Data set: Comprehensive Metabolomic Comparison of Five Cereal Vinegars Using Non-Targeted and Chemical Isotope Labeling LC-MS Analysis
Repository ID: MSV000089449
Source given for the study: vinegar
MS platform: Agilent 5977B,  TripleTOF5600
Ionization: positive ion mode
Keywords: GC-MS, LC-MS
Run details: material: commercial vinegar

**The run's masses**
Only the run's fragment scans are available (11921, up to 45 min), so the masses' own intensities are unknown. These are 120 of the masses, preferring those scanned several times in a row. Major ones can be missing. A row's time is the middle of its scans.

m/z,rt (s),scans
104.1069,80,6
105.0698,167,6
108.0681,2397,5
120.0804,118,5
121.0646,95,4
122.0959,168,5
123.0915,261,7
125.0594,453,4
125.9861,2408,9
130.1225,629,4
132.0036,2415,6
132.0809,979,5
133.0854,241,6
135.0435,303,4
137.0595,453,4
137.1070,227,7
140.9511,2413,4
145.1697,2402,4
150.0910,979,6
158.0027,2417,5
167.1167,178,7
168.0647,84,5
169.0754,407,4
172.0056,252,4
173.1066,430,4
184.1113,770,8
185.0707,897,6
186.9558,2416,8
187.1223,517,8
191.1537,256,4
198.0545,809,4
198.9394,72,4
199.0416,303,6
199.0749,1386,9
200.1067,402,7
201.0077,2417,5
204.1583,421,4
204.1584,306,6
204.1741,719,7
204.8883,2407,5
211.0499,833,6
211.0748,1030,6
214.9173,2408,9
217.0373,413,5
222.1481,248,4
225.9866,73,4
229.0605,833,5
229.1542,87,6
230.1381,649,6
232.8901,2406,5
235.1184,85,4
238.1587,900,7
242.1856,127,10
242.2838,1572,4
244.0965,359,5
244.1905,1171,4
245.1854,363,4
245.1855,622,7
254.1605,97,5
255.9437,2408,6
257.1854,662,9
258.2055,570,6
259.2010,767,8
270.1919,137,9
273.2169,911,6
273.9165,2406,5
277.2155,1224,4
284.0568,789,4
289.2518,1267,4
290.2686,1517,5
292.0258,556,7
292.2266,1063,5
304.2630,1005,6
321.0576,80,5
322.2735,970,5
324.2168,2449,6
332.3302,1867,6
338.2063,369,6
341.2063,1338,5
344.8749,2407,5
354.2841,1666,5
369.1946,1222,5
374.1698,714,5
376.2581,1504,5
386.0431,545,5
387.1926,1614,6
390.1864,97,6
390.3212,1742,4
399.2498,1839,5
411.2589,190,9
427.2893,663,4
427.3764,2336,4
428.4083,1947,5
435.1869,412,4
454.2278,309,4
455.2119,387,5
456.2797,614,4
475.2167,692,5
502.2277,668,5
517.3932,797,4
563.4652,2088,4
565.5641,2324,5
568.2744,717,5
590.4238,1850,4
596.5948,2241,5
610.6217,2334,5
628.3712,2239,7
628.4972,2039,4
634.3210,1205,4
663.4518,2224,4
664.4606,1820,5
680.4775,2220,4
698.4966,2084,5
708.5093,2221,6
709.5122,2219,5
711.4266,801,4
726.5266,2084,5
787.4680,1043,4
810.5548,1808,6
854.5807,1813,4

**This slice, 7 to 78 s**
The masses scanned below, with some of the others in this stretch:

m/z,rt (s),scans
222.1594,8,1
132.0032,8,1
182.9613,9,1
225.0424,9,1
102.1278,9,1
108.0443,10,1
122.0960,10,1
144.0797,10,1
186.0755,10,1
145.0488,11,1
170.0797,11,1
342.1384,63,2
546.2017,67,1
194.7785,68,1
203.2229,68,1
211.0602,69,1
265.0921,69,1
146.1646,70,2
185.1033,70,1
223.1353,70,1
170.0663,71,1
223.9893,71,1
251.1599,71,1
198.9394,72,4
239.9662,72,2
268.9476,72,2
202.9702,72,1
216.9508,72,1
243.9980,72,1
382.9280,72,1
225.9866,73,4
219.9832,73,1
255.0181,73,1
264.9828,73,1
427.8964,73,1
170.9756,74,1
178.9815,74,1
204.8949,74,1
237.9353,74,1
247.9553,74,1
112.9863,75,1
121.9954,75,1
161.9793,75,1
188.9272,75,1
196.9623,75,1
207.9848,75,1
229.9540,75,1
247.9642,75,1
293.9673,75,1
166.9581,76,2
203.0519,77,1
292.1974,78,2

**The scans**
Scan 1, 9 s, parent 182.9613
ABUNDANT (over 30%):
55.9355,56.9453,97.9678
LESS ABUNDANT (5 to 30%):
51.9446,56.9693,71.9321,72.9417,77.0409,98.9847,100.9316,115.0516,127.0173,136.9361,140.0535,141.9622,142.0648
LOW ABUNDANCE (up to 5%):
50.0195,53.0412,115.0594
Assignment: Likely inorganic or metal-containing ion.

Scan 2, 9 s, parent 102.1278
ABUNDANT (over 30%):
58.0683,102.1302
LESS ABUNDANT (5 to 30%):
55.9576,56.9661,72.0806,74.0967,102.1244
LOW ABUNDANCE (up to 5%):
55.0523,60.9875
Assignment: Ion formula probably C6H16N+. This spectrum alone may not be enough to confirm it. Some main peaks are unassigned, so the spectrum may be mixed.

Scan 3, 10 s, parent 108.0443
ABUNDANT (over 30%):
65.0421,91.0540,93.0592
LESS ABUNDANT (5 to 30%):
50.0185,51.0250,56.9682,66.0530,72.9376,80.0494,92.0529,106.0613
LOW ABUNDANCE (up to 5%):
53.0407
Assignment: Ion formula probably C6H6NO+. This spectrum alone may not be enough to confirm it. Some main peaks are unassigned, so the spectrum may be mixed.

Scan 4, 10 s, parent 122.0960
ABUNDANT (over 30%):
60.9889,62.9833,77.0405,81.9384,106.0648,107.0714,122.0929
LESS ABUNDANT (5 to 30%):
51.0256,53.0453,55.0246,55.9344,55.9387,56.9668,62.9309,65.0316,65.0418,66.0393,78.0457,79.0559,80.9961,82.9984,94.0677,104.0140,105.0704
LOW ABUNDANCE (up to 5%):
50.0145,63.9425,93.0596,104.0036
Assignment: C8H12N+; most likely C8H11N as [M+H]+. No structure assigned. Some main peaks are unassigned, so the spectrum may be mixed.

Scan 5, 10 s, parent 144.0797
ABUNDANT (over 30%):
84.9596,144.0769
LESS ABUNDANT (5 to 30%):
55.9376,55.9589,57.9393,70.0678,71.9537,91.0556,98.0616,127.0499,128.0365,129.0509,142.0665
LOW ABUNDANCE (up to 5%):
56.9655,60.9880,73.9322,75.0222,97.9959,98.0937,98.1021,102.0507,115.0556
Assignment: Ion formula probably C10H10N+. This spectrum alone may not be enough to confirm it. Some main peaks are unassigned, so the spectrum may be mixed.

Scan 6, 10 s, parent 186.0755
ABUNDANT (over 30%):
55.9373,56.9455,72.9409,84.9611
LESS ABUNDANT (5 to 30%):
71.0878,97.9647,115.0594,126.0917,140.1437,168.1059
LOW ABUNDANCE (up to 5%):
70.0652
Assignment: Ion formula probably C8H12NO4+. Some main peaks are unassigned, so the spectrum may be mixed.

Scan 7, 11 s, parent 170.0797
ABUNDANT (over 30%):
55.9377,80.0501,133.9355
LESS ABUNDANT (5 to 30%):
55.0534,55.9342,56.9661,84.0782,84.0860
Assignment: Small ions: 55.0534 C4H7+. No formula scored well. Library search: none.

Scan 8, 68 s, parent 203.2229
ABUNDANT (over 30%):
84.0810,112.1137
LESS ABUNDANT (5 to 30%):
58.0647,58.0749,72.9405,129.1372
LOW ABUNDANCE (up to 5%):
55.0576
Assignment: Likely Spermine, NCCCNCCCCNCCCN (C10H26N4, [M+H]+).

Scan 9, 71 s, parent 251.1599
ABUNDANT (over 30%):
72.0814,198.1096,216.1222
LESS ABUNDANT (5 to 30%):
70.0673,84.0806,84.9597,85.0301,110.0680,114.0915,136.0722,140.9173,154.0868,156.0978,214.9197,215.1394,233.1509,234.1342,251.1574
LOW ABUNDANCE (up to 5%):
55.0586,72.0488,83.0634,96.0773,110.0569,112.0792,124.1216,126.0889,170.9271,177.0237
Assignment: C10H23N2O5+; most likely C10H22N2O5 as [M+H]+. No structure assigned.
Candidates for C10H22N2O5 [M+H]+, with the chance of each: NCCCCNCC(=O)C(O)C(O)C(O)CO (in silico): 10%; NCCCCNCC1(O)OCC(O)C(O)C1O (in silico): 6%; NCCCCNC(C=O)C(O)C(O)C(O)CO (in silico): 4%; other: 80%
Peaks: m/z 72.0814 C4H10N+; m/z 84.0806 C5H10N+; m/z 114.0915 C6H12NO+; m/z 154.0868 C8H12NO2+; m/z 215.1394 C10H19N2O3+ (loss of 2 H2O); m/z 216.1222 C10H18NO4+ (loss of H2O + NH3); m/z 233.1509 C10H21N2O4+ (loss of H2O); m/z 234.1342 C10H20NO5+ (loss of NH3); m/z 251.1574 precursor

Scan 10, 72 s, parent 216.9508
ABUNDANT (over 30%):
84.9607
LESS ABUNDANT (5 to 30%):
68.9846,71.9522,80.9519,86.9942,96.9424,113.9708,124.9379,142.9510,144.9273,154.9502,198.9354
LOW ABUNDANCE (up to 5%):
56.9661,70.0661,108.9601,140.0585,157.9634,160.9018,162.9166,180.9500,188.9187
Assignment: Likely inorganic or metal-containing ion.

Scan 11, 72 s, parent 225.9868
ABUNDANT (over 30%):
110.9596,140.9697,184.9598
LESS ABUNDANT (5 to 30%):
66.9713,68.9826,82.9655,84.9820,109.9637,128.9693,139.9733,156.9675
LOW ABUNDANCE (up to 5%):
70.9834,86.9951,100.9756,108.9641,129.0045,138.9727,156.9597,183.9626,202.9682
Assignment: Likely inorganic or metal-containing ion.

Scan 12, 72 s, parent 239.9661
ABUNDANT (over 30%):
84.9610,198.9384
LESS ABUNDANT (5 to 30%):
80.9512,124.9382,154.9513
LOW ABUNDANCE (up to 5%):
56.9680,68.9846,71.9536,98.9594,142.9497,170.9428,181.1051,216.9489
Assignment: Likely inorganic or metal-containing ion.

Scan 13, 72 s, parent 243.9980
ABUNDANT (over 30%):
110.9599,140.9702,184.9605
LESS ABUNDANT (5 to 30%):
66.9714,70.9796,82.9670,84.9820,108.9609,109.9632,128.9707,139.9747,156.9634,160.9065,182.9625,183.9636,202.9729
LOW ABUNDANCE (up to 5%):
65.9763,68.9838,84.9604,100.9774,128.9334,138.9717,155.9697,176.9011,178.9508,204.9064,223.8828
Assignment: Likely inorganic or metal-containing ion.

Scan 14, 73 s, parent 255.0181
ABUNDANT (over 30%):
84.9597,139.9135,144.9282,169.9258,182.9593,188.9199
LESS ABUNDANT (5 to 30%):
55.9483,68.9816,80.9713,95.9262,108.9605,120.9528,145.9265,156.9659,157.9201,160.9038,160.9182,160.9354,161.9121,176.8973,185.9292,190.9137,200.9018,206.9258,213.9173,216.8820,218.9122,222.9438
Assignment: Precursor loses C6H10O4 to 108.9605. No formula scored well. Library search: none.

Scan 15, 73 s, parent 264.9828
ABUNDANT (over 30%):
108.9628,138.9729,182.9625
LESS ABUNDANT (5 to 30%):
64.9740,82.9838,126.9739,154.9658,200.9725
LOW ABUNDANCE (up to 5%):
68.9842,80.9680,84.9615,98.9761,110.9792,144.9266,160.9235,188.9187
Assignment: Likely inorganic or metal-containing ion.

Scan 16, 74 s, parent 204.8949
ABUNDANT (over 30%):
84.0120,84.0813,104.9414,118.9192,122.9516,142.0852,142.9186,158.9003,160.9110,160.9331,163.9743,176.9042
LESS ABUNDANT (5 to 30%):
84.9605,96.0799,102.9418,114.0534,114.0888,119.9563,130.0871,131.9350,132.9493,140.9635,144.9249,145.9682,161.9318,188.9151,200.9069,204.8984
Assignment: No formula scored well. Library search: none.

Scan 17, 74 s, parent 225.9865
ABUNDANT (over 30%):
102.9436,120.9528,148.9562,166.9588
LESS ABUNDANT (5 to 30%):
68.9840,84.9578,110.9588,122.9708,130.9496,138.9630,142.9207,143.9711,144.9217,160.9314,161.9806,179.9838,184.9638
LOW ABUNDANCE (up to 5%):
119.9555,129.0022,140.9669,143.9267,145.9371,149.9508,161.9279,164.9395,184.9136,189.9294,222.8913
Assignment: Likely inorganic or metal-containing ion.

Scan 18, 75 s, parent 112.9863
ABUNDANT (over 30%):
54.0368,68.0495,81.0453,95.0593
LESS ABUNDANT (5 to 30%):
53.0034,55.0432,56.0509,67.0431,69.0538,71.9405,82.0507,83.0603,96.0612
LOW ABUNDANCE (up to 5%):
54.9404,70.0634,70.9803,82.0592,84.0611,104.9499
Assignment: Ion formula probably C4HO4+. Some main peaks are unassigned, so the spectrum may be mixed.

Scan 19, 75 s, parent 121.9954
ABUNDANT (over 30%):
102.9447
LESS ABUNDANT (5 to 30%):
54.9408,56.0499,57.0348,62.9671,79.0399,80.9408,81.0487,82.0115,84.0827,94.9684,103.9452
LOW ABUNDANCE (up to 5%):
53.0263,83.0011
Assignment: No formula scored well. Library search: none.

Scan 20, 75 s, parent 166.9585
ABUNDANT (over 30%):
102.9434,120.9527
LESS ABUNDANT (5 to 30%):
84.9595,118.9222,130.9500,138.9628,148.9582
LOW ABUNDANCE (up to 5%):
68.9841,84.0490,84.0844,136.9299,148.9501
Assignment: Likely inorganic or metal-containing ion.

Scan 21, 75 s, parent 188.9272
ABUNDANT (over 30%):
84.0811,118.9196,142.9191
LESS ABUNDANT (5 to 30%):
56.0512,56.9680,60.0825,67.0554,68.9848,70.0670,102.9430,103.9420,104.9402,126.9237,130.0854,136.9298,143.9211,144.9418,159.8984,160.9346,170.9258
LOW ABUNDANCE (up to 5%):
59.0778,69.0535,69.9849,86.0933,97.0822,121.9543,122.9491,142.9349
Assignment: No formula scored well. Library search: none.

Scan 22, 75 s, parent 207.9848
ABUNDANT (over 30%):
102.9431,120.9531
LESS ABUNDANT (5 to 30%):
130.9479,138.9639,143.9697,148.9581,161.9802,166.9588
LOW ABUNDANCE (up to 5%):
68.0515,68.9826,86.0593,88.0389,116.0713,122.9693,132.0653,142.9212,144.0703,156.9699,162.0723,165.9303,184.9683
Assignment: Likely inorganic or metal-containing ion.

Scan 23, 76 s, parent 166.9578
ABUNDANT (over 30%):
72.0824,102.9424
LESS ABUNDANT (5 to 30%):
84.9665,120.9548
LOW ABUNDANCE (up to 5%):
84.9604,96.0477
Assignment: Likely inorganic or metal-containing ion.

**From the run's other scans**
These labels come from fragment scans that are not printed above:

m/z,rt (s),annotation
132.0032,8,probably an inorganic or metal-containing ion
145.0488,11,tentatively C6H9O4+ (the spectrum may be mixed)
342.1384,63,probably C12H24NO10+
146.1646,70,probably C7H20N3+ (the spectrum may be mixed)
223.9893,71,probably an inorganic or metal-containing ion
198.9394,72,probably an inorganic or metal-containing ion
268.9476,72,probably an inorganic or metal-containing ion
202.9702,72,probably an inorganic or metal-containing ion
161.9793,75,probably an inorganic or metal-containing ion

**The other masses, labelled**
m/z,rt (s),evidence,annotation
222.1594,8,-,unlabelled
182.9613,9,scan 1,probably an inorganic or metal-containing ion
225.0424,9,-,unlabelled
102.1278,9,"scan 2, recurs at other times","tentatively C6H16N+ (the spectrum may be mixed) (perhaps background, or a peak's tail)"
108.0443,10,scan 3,tentatively C6H6NO+ (the spectrum may be mixed)
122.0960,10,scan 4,probably C8H11N [M+H]+ (the spectrum may be mixed)
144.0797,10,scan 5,tentatively C10H10N+ (the spectrum may be mixed)
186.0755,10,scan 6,tentatively C8H12NO4+ (the spectrum may be mixed)
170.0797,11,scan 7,unlabelled
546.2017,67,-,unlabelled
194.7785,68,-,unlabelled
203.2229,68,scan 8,"likely Spermine, C10H26N4 [M+H]+"
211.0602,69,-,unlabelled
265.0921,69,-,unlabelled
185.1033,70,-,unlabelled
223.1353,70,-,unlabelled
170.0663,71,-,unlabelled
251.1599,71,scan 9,probably C10H22N2O5 [M+H]+
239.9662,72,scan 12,probably an inorganic or metal-containing ion
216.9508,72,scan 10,probably an inorganic or metal-containing ion
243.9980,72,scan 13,probably an inorganic or metal-containing ion
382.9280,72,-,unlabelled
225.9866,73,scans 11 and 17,probably an inorganic or metal-containing ion
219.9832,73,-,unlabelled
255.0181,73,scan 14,unlabelled
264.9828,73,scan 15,probably an inorganic or metal-containing ion
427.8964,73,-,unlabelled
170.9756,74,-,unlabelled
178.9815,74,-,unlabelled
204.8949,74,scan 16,unlabelled
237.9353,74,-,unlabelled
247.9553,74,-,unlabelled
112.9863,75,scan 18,tentatively C4HO4+ (the spectrum may be mixed)
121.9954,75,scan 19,unlabelled
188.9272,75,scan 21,unlabelled
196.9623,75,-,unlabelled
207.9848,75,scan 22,probably an inorganic or metal-containing ion
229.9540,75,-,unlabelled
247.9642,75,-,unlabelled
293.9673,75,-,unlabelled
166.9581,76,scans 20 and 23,probably an inorganic or metal-containing ion
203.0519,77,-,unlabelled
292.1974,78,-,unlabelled